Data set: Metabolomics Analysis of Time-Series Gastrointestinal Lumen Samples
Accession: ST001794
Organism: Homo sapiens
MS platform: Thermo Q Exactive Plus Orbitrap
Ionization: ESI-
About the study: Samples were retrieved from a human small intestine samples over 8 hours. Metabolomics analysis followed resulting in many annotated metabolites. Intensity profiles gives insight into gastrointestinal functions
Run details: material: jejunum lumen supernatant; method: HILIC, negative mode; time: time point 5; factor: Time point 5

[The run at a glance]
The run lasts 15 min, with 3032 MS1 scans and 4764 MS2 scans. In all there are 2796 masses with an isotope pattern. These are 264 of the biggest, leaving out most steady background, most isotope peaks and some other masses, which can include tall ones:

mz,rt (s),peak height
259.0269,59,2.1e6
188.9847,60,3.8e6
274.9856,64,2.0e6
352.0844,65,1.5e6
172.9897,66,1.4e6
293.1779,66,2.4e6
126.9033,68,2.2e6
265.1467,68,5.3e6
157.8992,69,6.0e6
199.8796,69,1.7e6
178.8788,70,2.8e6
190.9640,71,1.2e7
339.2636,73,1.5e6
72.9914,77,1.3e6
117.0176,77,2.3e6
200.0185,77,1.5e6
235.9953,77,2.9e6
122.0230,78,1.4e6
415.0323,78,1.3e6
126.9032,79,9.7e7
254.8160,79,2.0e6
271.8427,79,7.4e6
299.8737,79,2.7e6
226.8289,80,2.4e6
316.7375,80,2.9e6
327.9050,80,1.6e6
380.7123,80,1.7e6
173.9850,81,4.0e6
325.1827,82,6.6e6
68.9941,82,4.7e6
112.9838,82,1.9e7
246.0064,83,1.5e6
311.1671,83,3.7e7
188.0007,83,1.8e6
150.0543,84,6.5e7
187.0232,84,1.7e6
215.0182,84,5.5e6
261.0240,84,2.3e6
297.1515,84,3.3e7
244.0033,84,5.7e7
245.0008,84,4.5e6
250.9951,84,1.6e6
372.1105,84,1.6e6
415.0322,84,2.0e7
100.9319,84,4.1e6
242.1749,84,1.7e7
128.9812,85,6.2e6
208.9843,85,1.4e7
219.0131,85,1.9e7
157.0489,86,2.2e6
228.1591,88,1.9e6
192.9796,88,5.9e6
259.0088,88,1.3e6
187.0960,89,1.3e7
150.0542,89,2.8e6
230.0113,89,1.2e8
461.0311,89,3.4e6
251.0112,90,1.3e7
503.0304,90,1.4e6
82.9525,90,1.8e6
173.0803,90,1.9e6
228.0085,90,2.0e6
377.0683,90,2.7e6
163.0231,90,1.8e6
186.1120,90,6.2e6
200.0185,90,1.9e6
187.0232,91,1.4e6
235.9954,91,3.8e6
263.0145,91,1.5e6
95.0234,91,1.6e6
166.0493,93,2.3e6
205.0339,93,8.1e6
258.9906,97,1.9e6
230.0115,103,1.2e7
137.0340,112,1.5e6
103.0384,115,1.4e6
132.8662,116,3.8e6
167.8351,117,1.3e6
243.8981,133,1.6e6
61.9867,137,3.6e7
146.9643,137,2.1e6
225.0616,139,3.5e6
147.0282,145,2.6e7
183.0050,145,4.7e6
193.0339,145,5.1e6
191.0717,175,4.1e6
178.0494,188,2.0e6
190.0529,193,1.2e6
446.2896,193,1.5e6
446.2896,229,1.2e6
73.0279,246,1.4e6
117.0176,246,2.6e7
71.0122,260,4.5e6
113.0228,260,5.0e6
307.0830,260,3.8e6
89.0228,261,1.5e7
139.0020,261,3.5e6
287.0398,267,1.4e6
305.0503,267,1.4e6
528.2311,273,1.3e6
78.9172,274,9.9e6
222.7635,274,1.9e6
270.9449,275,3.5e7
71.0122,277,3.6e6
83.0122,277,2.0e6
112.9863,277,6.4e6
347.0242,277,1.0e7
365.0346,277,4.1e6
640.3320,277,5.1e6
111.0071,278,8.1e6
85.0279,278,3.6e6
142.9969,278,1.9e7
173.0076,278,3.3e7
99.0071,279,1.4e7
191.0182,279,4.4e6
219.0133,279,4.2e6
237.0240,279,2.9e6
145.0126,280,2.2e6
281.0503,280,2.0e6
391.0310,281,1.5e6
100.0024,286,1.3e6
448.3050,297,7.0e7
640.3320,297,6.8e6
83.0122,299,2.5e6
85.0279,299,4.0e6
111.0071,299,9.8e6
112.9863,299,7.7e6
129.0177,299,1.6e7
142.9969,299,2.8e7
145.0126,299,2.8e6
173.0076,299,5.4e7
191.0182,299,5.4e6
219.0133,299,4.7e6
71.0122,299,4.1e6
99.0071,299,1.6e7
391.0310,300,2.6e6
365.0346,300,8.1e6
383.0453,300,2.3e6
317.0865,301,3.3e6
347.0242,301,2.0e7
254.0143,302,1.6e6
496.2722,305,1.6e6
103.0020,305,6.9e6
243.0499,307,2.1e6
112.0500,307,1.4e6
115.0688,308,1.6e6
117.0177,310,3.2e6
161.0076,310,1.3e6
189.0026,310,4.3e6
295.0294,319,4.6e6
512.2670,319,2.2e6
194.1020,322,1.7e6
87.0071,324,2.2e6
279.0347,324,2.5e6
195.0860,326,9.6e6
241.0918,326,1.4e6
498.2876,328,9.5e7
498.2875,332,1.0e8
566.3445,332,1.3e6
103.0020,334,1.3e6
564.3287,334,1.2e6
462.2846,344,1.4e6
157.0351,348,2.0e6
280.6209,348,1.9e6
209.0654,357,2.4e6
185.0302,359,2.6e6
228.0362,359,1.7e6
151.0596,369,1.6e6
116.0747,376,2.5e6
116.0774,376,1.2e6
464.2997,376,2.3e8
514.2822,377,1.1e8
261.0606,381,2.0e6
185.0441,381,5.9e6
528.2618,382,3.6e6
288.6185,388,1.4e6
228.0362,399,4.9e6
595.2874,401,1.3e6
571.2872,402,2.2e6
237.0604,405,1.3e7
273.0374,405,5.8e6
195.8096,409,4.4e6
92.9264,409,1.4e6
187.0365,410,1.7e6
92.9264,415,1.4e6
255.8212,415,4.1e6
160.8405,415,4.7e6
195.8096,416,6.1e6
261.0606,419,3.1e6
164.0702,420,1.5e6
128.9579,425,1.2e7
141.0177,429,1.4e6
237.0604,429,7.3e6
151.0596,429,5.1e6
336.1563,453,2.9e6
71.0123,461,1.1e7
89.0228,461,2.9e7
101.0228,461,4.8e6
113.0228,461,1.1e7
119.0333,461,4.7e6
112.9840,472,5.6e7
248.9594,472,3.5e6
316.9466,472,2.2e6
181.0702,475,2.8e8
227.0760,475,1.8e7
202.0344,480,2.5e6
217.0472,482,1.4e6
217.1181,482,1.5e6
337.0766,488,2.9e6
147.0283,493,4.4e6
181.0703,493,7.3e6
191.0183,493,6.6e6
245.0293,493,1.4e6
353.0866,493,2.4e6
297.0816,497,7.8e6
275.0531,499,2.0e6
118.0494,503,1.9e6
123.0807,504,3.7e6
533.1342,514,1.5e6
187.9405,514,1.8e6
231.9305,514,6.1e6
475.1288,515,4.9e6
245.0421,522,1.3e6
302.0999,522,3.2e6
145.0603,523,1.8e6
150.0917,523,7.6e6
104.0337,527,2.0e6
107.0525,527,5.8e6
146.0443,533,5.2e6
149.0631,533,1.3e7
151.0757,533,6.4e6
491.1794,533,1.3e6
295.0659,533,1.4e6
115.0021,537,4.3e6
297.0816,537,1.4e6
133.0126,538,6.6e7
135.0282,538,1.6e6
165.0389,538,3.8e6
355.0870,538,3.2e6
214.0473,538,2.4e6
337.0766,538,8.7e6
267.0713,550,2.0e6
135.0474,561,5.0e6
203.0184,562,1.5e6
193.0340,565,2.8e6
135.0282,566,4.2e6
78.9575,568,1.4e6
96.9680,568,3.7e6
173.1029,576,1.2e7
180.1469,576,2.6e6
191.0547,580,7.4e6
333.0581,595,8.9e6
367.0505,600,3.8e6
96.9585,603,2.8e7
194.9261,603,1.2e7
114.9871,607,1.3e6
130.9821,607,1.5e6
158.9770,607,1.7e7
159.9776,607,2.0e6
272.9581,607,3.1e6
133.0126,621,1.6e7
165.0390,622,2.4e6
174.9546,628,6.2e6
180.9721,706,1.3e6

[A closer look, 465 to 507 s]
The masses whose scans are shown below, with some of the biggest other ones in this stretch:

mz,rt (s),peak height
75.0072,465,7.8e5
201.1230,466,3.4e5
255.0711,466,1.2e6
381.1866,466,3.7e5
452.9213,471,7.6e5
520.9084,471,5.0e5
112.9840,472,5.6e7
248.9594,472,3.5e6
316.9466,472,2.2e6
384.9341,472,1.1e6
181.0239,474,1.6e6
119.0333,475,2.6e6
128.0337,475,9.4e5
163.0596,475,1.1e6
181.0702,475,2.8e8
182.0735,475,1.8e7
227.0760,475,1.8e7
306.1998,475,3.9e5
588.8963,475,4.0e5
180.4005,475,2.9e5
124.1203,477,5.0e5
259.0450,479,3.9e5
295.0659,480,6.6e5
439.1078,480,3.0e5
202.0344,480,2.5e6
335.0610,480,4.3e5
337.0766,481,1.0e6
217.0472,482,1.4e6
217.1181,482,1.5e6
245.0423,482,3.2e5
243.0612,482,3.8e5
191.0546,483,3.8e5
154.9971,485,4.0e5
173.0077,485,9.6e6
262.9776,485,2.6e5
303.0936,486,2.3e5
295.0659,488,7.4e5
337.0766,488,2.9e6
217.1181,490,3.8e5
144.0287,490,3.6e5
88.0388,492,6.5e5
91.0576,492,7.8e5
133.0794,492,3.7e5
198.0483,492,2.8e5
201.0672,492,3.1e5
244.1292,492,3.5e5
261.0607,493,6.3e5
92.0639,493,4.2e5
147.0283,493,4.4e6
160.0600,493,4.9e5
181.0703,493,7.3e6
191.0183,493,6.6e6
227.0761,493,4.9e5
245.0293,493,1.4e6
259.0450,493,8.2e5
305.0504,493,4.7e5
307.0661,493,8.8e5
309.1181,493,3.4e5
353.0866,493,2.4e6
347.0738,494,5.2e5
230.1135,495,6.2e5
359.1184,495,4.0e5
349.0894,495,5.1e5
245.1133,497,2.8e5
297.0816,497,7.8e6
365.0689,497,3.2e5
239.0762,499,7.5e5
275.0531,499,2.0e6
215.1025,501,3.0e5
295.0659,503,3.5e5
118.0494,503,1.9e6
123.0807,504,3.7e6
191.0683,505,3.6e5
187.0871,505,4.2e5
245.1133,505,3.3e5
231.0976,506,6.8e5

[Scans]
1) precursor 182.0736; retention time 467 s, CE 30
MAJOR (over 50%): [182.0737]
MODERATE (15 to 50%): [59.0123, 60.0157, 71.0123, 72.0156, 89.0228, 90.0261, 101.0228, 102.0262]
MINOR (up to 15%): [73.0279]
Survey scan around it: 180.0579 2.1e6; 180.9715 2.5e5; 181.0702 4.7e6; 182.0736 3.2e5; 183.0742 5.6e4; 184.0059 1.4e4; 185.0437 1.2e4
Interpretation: The ion is C6H13O6-. What was isolated is the M+1 isotope of that ion.

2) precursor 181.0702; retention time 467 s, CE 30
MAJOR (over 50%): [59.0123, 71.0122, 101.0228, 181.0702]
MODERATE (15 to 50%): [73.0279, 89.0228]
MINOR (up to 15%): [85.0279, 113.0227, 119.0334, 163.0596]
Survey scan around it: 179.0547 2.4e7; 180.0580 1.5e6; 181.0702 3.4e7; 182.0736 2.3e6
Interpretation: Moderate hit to Mannitol, OCC(O)C(O)C(O)C(O)CO; C6H14O6 as [M-H]-. The formula is firmer than the structure.
Peak assignments: 181.0702 = precursor | 163.0596 = C6H11O5- (loss of H2O) | 119.0334 = C4H7O4- (loss of C2H6O2) | 113.0227 = C5H5O3- | 101.0228 = C4H5O3- | 89.0228 = C3H5O3- (loss of C3H8O3) | 85.0279 = C4H5O2- | 73.0279 = C3H5O2- | 71.0122 = C3H3O2- | 59.0123 = C2H3O2-

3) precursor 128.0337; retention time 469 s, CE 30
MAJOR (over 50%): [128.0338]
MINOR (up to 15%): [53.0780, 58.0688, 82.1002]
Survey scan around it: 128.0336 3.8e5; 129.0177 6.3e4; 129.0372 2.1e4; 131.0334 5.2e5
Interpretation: Tentative composition C5H6NO3-.

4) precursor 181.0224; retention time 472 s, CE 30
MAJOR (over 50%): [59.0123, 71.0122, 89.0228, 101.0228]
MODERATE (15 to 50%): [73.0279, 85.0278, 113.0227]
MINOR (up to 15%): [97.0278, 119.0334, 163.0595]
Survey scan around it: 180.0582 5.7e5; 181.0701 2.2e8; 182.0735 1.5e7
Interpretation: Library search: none. Formula candidates: C7H5N2O4- 0.38. Low-mass fragments fit 89.0228 C3H5O3-, 73.0279 C3H5O2-, 71.0122 C3H3O2-, 59.0123 C2H3O2-. Often a marker: 89.0228 (lactate); isomers are possible. The spectrum may be mixed.

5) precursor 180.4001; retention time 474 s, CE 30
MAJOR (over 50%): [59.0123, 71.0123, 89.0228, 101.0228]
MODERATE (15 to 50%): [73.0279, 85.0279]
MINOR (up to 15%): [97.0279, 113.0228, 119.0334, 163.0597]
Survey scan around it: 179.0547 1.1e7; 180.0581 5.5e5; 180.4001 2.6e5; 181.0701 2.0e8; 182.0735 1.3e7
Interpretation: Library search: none. Formula: undetermined. The spectrum may be mixed.

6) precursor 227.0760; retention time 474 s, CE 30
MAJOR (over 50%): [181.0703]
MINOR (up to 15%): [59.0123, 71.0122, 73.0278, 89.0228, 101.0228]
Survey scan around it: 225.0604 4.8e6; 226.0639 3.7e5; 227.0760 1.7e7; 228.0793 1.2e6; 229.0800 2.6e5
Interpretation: Appears at about the same time as scan 2, and together they fit one molecule, C6H14O6, as [M-H]- there and [M+HCOO]- here. So this ion is probably C7H15O8-.
Peak assignments: 181.0703 = C6H13O6- (loss of CH2O2) | 101.0228 = C4H5O3- | 89.0228 = C3H5O3- | 71.0122 = C3H3O2- | 59.0123 = C2H3O2-

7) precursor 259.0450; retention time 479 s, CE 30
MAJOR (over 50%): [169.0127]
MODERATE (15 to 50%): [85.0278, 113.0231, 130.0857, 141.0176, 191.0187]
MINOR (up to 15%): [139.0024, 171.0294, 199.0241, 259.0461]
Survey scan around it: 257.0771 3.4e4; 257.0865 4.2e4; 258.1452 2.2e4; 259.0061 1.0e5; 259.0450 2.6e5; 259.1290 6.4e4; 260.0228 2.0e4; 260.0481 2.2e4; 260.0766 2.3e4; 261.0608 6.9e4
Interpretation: Formula only (level 4): ion C10H11O8-; adduct uncertain.
Peak assignments: 259.0461 = precursor | 199.0241 = C8H7O6- (loss of C2H4O2) | 191.0187 = C6H7O7- (loss of C4H4O) | 171.0294 = C7H7O5- (loss of C3H4O3) | 169.0127 = C7H5O5- (loss of C3H6O3) | 141.0176 = C6H5O4- | 113.0231 = C5H5O3- | 85.0278 = C4H5O2-

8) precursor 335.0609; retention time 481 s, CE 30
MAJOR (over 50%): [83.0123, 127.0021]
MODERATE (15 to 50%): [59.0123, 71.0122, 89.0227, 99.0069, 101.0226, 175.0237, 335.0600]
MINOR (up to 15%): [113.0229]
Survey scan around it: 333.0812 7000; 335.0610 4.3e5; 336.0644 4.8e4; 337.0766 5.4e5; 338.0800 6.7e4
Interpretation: Likely formula C12H16O11 ([M-H]-, ion C12H15O11-).
Peak assignments: 335.0600 = precursor | 175.0237 = C6H7O6- | 127.0021 = C5H3O4- | 113.0229 = C5H5O3- | 101.0226 = C4H5O3- | 99.0069 = C4H3O3- | 89.0227 = C3H5O3- | 83.0123 = C4H3O2- | 71.0122 = C3H3O2- | 59.0123 = C2H3O2-

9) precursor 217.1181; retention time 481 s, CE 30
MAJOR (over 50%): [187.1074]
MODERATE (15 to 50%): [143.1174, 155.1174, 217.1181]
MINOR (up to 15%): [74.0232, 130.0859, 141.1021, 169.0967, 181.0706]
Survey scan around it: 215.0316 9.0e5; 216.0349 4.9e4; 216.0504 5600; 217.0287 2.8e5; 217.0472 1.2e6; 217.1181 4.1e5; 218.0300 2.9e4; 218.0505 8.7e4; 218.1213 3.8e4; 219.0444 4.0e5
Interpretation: Likely formula C9H18N2O4 ([M-H]-, ion C9H17N2O4-).
Peak assignments: 217.1181 = precursor | 187.1074 = C8H15N2O3- (loss of CH2O) | 169.0967 = C8H13N2O2- (loss of CH4O2) | 155.1174 = C8H15N2O- (loss of CH2O3) | 143.1174 = C7H15N2O- (loss of C2H2O3) | 141.1021 = C7H13N2O- (loss of C2H4O3) | 130.0859 = C6H12NO2- (loss of C3H5NO2) | 74.0232 = C2H4NO2-
Ranked candidates for C9H18N2O4 [M-H]-: Leu-Ser, CC(C)CC(N)C(=O)NC(CO)C(=O)O 16% | isoleucylserine, CCC(C)C(N)C(=O)NC(CO)C(=O)O 11% | something else 73%

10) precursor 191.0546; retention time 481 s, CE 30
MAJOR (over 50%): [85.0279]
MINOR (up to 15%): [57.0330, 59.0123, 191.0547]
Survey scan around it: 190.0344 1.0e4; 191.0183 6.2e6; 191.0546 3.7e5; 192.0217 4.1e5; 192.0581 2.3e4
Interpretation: Likely Quinic acid, O=C(O)C1(O)CC(O)C(O)C(O)C1 (C7H12O6, [M-H]-). The spectrum may be mixed.
Peak assignments: 191.0547 = precursor | 85.0279 = C4H5O2- | 59.0123 = C2H3O2- acetate or sugar cross-ring ion | 57.0330 = C3H5O-
Ranked candidates for C7H12O6 [M-H]-: Quinic acid, O=C(O)C1(O)CC(O)C(O)C(O)C1 79% | something else 21%

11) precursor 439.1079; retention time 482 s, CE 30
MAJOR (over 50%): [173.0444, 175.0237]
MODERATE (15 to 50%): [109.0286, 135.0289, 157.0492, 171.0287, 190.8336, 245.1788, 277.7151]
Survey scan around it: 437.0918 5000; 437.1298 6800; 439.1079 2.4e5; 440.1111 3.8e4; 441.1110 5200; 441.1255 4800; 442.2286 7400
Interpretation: Likely formula C8H12O7 ([2M-H]-, ion C16H23O14-). This ion alone may not settle the call.
Peak assignments: 175.0237 = C6H7O6- | 173.0444 = C7H9O5- | 171.0287 = C7H7O5- | 157.0492 = C7H9O4- | 135.0289 = C4H7O5- | 109.0286 = C6H5O2-

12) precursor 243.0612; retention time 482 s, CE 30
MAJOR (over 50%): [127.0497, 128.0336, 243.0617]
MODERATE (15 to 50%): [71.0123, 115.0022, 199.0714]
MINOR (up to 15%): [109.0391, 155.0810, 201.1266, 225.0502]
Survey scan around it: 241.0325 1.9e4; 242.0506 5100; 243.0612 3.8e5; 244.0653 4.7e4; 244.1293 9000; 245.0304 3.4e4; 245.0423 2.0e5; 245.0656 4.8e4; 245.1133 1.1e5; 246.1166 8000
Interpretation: The ion is C9H11N2O6-.
Peak assignments: 243.0617 = precursor | 225.0502 = C9H9N2O5- (loss of H2O) | 199.0714 = C8H11N2O4- (loss of CO2) | 155.0810 = C7H11N2O2- (loss of C2O4) | 128.0336 = C5H6NO3- | 127.0497 = C5H7N2O2- | 115.0022 = C4H3O4- | 71.0123 = C3H3O2-

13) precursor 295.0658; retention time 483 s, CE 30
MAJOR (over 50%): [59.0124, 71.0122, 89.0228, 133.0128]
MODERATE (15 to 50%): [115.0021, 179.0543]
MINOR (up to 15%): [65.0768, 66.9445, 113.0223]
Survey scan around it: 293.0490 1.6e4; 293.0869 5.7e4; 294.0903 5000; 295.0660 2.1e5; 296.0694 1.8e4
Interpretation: Likely formula C10H16O10 ([M-H]-, ion C10H15O10-).
Peak assignments: 179.0543 = C6H11O6- | 133.0128 = C4H5O5- | 115.0021 = C4H3O4- | 113.0223 = C5H5O3- | 89.0228 = C3H5O3- | 71.0122 = C3H3O2- | 59.0124 = C2H3O2-
Ranked candidates for C10H16O10 [M-H]-: Malic acid-1-O-glucopyranoside, O=C(O)CC(OC1OC(CO)C(O)C(O)C1O)C(=O)O 11% | O=C(O)CC(O)C(=O)OCC1(O)OC(CO)C(O)C1O (in silico) 7% | O=C(O)CC(O)C(=O)OCC1OC(O)C(O)C(O)C1O 7% | O=CC(OC(=O)C(O)CC(=O)O)C(O)C(O)C(O)CO 5% | something else 70%

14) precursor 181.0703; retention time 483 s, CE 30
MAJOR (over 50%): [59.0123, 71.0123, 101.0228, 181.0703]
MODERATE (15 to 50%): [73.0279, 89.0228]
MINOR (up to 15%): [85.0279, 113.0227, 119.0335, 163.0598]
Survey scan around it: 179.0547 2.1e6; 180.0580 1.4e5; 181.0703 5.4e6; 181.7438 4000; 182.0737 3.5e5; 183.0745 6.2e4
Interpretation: Tentative: Mannitol (C6H14O6, [M-H]-), OCC(O)C(O)C(O)C(O)CO, or a close isomer.
Peak assignments: 181.0703 = precursor | 163.0598 = C6H11O5- (loss of H2O) | 119.0335 = C4H7O4- (loss of C2H6O2) | 113.0227 = C5H5O3- | 101.0228 = C4H5O3- | 89.0228 = C3H5O3- (loss of C3H8O3) | 85.0279 = C4H5O2- | 73.0279 = C3H5O2- | 71.0123 = C3H3O2- | 59.0123 = C2H3O2-

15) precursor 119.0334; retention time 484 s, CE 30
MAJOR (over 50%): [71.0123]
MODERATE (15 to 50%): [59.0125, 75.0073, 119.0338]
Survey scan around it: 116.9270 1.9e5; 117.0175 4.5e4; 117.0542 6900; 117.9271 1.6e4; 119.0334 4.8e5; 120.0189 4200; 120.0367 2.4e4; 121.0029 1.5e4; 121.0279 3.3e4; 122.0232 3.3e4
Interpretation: This mass peaks at the same time as that of scan 2, which has this ion among its fragments, so it may be a piece formed before the scan. Going by this scan only: The ion is C4H7O4-.
Peak assignments: 119.0338 = precursor | 75.0073 = C2H3O3- (loss of C2H4O) | 71.0123 = C3H3O2- (loss of CH4O2) | 59.0125 = C2H3O2- (loss of C2H4O2)

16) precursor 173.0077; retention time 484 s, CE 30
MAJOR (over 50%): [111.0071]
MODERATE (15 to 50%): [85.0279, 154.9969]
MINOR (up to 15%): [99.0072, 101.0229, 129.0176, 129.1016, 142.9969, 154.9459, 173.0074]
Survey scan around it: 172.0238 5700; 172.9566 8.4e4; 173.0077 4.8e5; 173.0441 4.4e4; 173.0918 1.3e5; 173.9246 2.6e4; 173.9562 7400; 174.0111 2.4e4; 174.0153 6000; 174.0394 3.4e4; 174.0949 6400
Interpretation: The ion is C6H5O6-. May be an in-source fragment.
Peak assignments: 173.0074 = precursor | 142.9969 = C5H3O5- (loss of CH2O) | 129.0176 = C5H5O4- (loss of CO2) | 111.0071 = C5H3O3- (loss of CH2O3) | 101.0229 = C4H5O3- (loss of C2O3) | 99.0072 = C4H3O3- (loss of C2H2O3) | 85.0279 = C4H5O2- (loss of C2O4)

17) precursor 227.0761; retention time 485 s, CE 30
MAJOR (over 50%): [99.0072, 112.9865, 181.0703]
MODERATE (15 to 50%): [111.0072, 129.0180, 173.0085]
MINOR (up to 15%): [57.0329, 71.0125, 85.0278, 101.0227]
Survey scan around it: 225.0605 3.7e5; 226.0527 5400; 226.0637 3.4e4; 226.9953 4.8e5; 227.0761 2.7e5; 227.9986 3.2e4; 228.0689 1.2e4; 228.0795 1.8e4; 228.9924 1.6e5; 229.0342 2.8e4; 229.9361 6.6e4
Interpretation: This mass peaks at the same time as that of scan 2, and together they fit one molecule, C6H14O6, as [M-H]- there and [M+HCOO]- here. So this ion is probably C7H15O8-.
Peak assignments: 181.0703 = C6H13O6- (loss of CH2O2) | 129.0180 = C5H5O4- | 112.9865 = C4HO4- | 111.0072 = C5H3O3- | 101.0227 = C4H5O3- | 99.0072 = C4H3O3- | 85.0278 = C4H5O2- | 71.0125 = C3H3O2- | 57.0329 = C3H5O-

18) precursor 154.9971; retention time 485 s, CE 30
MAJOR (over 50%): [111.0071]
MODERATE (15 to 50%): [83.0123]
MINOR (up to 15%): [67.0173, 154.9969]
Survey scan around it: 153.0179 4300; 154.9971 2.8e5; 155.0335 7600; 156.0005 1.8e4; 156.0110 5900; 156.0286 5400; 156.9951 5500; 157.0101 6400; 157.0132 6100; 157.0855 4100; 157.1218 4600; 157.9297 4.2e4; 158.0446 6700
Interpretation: Likely formula C6H4O5 ([M-H]-, ion C6H3O5-). This scan alone may not settle the call.
Peak assignments: 154.9969 = precursor | 111.0071 = C5H3O3- (loss of CO2) | 83.0123 = C4H3O2- (loss of C2O3) | 67.0173 = C4H3O- (loss of C2O4)
Ranked candidates for C6H4O5 [M-H]-: 2,5-Furandicarboxylic acid, O=C(O)c1ccc(C(=O)O)o1 32% | 2-hydroxy-6-oxopyran-4-carboxylic acid, O=C(O)c1cc(O)oc(=O)c1 19% | 2,6-dioxo-3H-pyran-3-carboxylic acid, O=C1C=CC(C(=O)O)C(=O)O1 7% | 2-(2,5-dioxofuran-3-yl)acetic acid, O=C(O)CC1=CC(=O)OC1=O 6% | something else 36%

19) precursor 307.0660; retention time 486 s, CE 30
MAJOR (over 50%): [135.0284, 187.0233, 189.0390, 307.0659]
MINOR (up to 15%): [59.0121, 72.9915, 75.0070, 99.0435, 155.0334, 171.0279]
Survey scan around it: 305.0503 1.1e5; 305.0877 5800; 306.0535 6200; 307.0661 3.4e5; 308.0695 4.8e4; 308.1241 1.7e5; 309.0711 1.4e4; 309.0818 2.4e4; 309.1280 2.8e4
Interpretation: The ion is C11H15O10-. This ion alone may not settle the call.
Peak assignments: 307.0659 = precursor | 189.0390 = C7H9O6- | 187.0233 = C7H7O6- | 171.0279 = C7H7O5- | 155.0334 = C7H7O4- | 135.0284 = C4H7O5- | 99.0435 = C5H7O2- | 75.0070 = C2H3O3- | 72.9915 = C2HO3- | 59.0121 = C2H3O2-

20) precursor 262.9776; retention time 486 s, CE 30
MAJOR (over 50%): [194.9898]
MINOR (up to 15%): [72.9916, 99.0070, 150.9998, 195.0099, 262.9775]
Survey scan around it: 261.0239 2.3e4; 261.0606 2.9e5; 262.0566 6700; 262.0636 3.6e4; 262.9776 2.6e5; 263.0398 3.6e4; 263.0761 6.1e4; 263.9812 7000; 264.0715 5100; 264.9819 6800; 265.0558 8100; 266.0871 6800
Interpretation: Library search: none. Formula candidates: C7H7N2O5S2- 0.22. Low-mass fragments fit 72.9916 C2HO3-.

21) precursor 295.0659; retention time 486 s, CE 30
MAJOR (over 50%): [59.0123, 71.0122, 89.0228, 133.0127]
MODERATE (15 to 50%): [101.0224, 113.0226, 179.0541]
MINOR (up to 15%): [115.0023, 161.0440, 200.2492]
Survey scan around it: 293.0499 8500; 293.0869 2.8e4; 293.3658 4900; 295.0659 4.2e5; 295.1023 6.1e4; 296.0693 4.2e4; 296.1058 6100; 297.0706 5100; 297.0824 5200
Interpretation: Likely formula C10H16O10 ([M-H]-, ion C10H15O10-).
Peak assignments: 179.0541 = C6H11O6- | 161.0440 = C6H9O5- | 133.0127 = C4H5O5- | 115.0023 = C4H3O4- | 113.0226 = C5H5O3- | 101.0224 = C4H5O3- | 89.0228 = C3H5O3- | 71.0122 = C3H3O2- | 59.0123 = C2H3O2-
Ranked candidates for C10H16O10 [M-H]-: Malic acid-1-O-glucopyranoside, O=C(O)CC(OC1OC(CO)C(O)C(O)C1O)C(=O)O 11% | O=C(O)CC(O)C(=O)OCC1(O)OC(CO)C(O)C1O (in silico) 7% | O=C(O)CC(O)C(=O)OCC1OC(O)C(O)C(O)C1O 7% | O=CC(OC(=O)C(O)CC(=O)O)C(O)C(O)C(O)CO 5% | something else 70%

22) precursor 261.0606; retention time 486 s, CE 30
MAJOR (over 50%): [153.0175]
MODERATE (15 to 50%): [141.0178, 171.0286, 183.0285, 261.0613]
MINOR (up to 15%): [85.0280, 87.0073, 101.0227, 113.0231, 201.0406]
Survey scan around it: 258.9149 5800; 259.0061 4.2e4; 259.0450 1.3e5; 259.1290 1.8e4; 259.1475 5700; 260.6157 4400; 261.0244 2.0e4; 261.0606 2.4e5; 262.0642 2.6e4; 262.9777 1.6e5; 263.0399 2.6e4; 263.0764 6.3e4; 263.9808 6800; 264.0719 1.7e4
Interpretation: Likely formula C10H14O8 ([M-H]-, ion C10H13O8-).
Peak assignments: 261.0613 = precursor | 201.0406 = C8H9O6- (loss of C2H4O2) | 183.0285 = C8H7O5- (loss of C2H6O3) | 171.0286 = C7H7O5- (loss of C3H6O3) | 153.0175 = C7H5O4- | 141.0178 = C6H5O4- | 113.0231 = C5H5O3- | 101.0227 = C4H5O3- | 87.0073 = C3H3O3- | 85.0280 = C4H5O2-

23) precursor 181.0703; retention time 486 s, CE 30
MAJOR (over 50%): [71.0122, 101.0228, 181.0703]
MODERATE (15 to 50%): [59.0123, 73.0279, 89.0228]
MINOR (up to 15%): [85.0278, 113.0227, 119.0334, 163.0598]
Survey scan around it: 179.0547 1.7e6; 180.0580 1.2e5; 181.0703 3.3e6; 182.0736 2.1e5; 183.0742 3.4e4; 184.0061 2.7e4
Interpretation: Tentative: Mannitol (C6H14O6, [M-H]-), OCC(O)C(O)C(O)C(O)CO, or a close isomer.
Peak assignments: 181.0703 = precursor | 163.0598 = C6H11O5- (loss of H2O) | 119.0334 = C4H7O4- (loss of C2H6O2) | 113.0227 = C5H5O3- | 101.0228 = C4H5O3- | 89.0228 = C3H5O3- (loss of C3H8O3) | 85.0278 = C4H5O2- | 73.0279 = C3H5O2- | 71.0122 = C3H3O2- | 59.0123 = C2H3O2-

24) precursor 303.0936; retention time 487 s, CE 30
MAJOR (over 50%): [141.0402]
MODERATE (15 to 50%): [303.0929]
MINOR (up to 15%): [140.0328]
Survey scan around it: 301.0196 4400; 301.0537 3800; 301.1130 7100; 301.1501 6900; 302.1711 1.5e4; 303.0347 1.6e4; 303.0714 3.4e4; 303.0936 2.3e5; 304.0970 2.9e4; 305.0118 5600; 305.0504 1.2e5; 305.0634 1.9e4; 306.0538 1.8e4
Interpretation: Tentatively Vicine, Nc1nc(N)c(OC2OC(CO)C(O)C(O)C2O)c(=O)[nH]1 or a related isomer (C10H16N4O7, [M-H]-).
Peak assignments: 303.0929 = precursor | 141.0402 = C4H5N4O2- | 140.0328 = C6H6NO3-

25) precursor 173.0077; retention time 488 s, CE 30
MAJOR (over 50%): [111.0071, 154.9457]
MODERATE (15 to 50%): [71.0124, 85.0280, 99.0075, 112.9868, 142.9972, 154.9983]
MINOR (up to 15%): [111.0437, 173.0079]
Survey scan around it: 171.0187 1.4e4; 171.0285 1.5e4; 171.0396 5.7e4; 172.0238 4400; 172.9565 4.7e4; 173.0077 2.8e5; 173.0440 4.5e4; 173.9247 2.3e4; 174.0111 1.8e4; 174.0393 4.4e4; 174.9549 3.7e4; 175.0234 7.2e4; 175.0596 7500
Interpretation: The ion is C6H5O6-. May be an in-source fragment.
Peak assignments: 173.0079 = precursor | 142.9972 = C5H3O5- (loss of CH2O) | 112.9868 = C4HO4- (loss of C2H4O2) | 111.0071 = C5H3O3- (loss of CH2O3) | 99.0075 = C4H3O3- (loss of C2H2O3) | 85.0280 = C4H5O2- (loss of C2O4) | 71.0124 = C3H3O2-

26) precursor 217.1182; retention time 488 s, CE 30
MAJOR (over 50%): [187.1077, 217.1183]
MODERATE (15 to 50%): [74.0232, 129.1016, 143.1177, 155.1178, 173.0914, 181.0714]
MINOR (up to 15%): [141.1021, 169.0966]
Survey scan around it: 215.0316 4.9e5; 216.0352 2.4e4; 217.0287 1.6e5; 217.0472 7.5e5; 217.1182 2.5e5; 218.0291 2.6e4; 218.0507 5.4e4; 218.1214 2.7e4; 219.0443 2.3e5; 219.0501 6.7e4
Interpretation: Likely formula C9H18N2O4 ([M-H]-, ion C9H17N2O4-).
Peak assignments: 217.1183 = precursor | 187.1077 = C8H15N2O3- (loss of CH2O) | 173.0914 = C7H13N2O3- (loss of C2H4O) | 169.0966 = C8H13N2O2- (loss of CH4O2) | 155.1178 = C8H15N2O- (loss of CH2O3) | 143.1177 = C7H15N2O- (loss of C2H2O3) | 141.1021 = C7H13N2O- (loss of C2H4O3) | 129.1016 = C6H13N2O- (loss of C3H4O3) | 74.0232 = C2H4NO2-
Ranked candidates for C9H18N2O4 [M-H]-: Leu-Ser, CC(C)CC(N)C(=O)NC(CO)C(=O)O 16% | isoleucylserine, CCC(C)C(N)C(=O)NC(CO)C(=O)O 11% | something else 73%

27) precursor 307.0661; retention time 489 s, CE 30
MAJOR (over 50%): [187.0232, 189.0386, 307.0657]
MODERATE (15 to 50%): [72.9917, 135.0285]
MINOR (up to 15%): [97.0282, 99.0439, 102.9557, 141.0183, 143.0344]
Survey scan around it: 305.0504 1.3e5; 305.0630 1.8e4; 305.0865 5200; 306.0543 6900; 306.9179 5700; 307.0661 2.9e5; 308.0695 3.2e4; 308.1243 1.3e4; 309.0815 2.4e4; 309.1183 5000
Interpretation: The ion is C11H15O10-. This ion alone may not settle the call.
Peak assignments: 307.0657 = precursor | 189.0386 = C7H9O6- | 187.0232 = C7H7O6- | 143.0344 = C6H7O4- | 141.0183 = C6H5O4- | 135.0285 = C4H7O5- | 99.0439 = C5H7O2- | 97.0282 = C5H5O2- | 72.9917 = C2HO3-

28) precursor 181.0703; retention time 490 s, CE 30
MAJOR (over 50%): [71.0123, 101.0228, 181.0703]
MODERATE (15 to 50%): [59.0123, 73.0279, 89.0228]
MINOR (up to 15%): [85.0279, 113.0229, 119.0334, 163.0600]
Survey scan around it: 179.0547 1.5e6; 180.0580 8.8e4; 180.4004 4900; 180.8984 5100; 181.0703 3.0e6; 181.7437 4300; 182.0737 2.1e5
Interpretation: C6H14O6, [M-H]-: Mannitol or an isomer (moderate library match). OCC(O)C(O)C(O)C(O)CO Isomers are not excluded.
Peak assignments: 181.0703 = precursor | 163.0600 = C6H11O5- (loss of H2O) | 119.0334 = C4H7O4- (loss of C2H6O2) | 113.0229 = C5H5O3- | 101.0228 = C4H5O3- | 89.0228 = C3H5O3- (loss of C3H8O3) | 85.0279 = C4H5O2- | 73.0279 = C3H5O2- | 71.0123 = C3H3O2- | 59.0123 = C2H3O2-

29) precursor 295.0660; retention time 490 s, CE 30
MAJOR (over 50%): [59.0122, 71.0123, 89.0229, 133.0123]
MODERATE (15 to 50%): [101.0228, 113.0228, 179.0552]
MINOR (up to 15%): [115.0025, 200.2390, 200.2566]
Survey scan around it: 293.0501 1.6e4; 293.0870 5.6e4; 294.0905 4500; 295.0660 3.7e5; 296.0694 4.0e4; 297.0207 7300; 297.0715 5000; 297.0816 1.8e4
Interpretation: Likely formula C10H16O10 ([M-H]-, ion C10H15O10-).
Peak assignments: 179.0552 = C6H11O6- | 133.0123 = C4H5O5- | 115.0025 = C4H3O4- | 113.0228 = C5H5O3- | 101.0228 = C4H5O3- | 89.0229 = C3H5O3- | 71.0123 = C3H3O2- | 59.0122 = C2H3O2-
Ranked candidates for C10H16O10 [M-H]-: Malic acid-1-O-glucopyranoside, O=C(O)CC(OC1OC(CO)C(O)C(O)C1O)C(=O)O 11% | O=C(O)CC(O)C(=O)OCC1(O)OC(CO)C(O)C1O (in silico) 7% | O=C(O)CC(O)C(=O)OCC1OC(O)C(O)C(O)C1O 7% | O=CC(OC(=O)C(O)CC(=O)O)C(O)C(O)C(O)CO 5% | something else 70%

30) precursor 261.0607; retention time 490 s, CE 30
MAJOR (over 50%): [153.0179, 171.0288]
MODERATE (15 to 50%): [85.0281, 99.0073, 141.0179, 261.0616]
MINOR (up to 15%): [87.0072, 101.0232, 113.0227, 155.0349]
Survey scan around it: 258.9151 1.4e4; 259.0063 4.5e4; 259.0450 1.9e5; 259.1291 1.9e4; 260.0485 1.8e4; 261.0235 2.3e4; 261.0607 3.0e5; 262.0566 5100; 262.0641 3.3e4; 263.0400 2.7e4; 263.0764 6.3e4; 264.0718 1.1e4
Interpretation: Likely formula C10H14O8 ([M-H]-, ion C10H13O8-).
Peak assignments: 261.0616 = precursor | 171.0288 = C7H7O5- (loss of C3H6O3) | 155.0349 = C7H7O4- | 153.0179 = C7H5O4- | 141.0179 = C6H5O4- | 113.0227 = C5H5O3- | 101.0232 = C4H5O3- | 99.0073 = C4H3O3- | 87.0072 = C3H3O3- | 85.0281 = C4H5O2-

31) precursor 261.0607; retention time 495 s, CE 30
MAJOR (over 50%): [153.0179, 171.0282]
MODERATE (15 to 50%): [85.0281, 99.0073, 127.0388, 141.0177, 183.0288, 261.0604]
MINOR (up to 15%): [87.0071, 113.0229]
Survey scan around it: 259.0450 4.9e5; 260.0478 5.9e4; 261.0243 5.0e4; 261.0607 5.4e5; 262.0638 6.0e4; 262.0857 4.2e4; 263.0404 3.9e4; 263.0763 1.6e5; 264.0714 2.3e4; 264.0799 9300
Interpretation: Likely formula C10H14O8 ([M-H]-, ion C10H13O8-).
Peak assignments: 261.0604 = precursor | 183.0288 = C8H7O5- (loss of C2H6O3) | 171.0282 = C7H7O5- (loss of C3H6O3) | 153.0179 = C7H5O4- | 141.0177 = C6H5O4- | 127.0388 = C6H7O3- | 113.0229 = C5H5O3- | 99.0073 = C4H3O3- | 87.0071 = C3H3O3- | 85.0281 = C4H5O2-

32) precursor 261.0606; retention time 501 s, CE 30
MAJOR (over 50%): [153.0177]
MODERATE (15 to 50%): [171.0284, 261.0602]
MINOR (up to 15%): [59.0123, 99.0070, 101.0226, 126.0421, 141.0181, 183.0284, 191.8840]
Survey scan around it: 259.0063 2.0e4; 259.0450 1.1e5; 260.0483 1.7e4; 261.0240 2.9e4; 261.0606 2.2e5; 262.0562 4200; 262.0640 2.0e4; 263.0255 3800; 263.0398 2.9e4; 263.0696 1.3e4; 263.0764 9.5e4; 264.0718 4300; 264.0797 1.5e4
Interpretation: Likely formula C10H14O8 ([M-H]-, ion C10H13O8-).
Peak assignments: 261.0602 = precursor | 183.0284 = C8H7O5- (loss of C2H6O3) | 171.0284 = C7H7O5- (loss of C3H6O3) | 153.0177 = C7H5O4- | 141.0181 = C6H5O4- | 101.0226 = C4H5O3- | 99.0070 = C4H3O3- | 59.0123 = C2H3O2-

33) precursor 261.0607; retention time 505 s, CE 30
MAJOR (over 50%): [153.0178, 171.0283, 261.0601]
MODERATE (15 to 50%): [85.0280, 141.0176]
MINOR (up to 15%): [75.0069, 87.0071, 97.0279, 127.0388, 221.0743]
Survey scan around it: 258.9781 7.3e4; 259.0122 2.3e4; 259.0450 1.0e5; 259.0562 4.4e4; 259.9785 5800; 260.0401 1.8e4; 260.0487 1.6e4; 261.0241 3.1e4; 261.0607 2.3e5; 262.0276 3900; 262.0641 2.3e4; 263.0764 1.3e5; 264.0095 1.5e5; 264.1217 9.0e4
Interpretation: Likely formula C10H14O8 ([M-H]-, ion C10H13O8-).
Peak assignments: 261.0601 = precursor | 171.0283 = C7H7O5- (loss of C3H6O3) | 153.0178 = C7H5O4- | 141.0176 = C6H5O4- | 127.0388 = C6H7O3- | 97.0279 = C5H5O2- | 87.0071 = C3H3O3- | 85.0280 = C4H5O2- | 75.0069 = C2H3O3-

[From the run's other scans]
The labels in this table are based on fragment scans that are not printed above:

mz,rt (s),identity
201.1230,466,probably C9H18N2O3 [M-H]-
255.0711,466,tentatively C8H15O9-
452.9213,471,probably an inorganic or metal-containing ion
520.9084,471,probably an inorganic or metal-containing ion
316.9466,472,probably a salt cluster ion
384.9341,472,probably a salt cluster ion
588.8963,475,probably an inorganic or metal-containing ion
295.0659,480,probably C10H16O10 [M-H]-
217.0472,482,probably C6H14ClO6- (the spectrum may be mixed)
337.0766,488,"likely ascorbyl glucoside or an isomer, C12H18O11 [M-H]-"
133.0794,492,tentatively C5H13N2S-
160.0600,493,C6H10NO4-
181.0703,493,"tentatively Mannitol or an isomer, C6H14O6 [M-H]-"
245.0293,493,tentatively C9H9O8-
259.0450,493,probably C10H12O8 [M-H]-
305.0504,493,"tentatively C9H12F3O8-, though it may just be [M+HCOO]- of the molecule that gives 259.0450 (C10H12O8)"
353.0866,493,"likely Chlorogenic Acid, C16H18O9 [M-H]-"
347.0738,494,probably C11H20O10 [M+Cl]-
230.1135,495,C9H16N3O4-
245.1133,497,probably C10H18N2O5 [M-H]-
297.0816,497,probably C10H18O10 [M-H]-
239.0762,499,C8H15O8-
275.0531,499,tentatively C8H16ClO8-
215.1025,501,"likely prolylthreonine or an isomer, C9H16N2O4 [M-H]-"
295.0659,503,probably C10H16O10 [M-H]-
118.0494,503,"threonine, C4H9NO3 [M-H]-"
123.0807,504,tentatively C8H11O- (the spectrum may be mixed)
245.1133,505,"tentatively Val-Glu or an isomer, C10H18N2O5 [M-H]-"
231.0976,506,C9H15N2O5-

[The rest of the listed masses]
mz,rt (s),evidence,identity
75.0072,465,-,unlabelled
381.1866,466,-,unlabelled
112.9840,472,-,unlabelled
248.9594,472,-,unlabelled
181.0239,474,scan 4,unlabelled
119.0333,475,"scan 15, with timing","C4H7O4-, probably an in-source fragment of the molecule that gives 181.0702 (tentatively Mannitol or an isomer)"
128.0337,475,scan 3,tentatively C5H6NO3-
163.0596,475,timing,probably [M-H-H2O]- of the molecule that gives 181.0702 (tentatively Mannitol or an isomer)
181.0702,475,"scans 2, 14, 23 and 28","tentatively Mannitol or an isomer, C6H14O6 [M-H]-"
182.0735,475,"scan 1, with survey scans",probably an isotope peak of 181.0702
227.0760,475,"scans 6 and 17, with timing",probably [M+HCOO]- of the molecule that gives 181.0702 (tentatively Mannitol or an isomer)
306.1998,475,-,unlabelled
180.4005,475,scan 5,unlabelled
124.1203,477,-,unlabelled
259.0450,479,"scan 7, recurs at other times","C10H11O8- (perhaps background, or a peak's tail)"
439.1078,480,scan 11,probably C8H12O7 [2M-H]-
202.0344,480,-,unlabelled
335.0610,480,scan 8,probably C12H16O11 [M-H]-
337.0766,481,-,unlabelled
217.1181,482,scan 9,probably C9H18N2O4 [M-H]-
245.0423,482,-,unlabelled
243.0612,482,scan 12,C9H11N2O6-
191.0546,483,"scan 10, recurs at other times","likely Quinic acid, C7H12O6 [M-H]- (the spectrum may be mixed) (perhaps background, or a peak's tail)"
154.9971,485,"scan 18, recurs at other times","probably C6H4O5 [M-H]- (perhaps background, or a peak's tail)"
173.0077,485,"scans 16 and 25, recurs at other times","C6H5O6- (perhaps background, or a peak's tail)"
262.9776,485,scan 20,unlabelled
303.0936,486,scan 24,"tentatively Vicine or an isomer, C10H16N4O7 [M-H]-"
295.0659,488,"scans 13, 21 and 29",probably C10H16O10 [M-H]-
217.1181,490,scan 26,probably C9H18N2O4 [M-H]-
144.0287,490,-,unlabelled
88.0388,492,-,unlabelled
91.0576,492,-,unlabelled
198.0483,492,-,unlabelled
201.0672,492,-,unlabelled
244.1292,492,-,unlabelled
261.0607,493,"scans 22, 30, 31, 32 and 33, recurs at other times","probably C10H14O8 [M-H]- (perhaps background, or a peak's tail)"
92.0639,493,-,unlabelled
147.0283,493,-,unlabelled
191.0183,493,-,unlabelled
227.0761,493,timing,probably [M+HCOO]- of the molecule that gives 181.0703 (tentatively Mannitol or an isomer)
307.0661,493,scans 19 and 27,probably C11H15O10-
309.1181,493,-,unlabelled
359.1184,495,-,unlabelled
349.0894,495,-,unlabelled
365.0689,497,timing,probably [M-H+HCOONa]- of the molecule that gives 297.0816 (C10H18O10)
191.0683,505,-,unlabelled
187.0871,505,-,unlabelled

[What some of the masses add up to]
- At 475 s, 4 masses probably come from one molecule, tentatively Mannitol or an isomer (C6H14O6): 181.0702 [M-H]-, 227.0760 [M+HCOO]-, 163.0596 [M-H-H2O]- and 119.0333 fragment.
- At 493 s, 2 masses probably come from one molecule, tentatively Mannitol or an isomer (C6H14O6): 181.0703 [M-H]- and 227.0761 [M+HCOO]-.
- At 497 s, 2 masses probably come from one molecule, C10H18O10: 297.0816 [M-H]- and 365.0689 [M-H+HCOONa]-.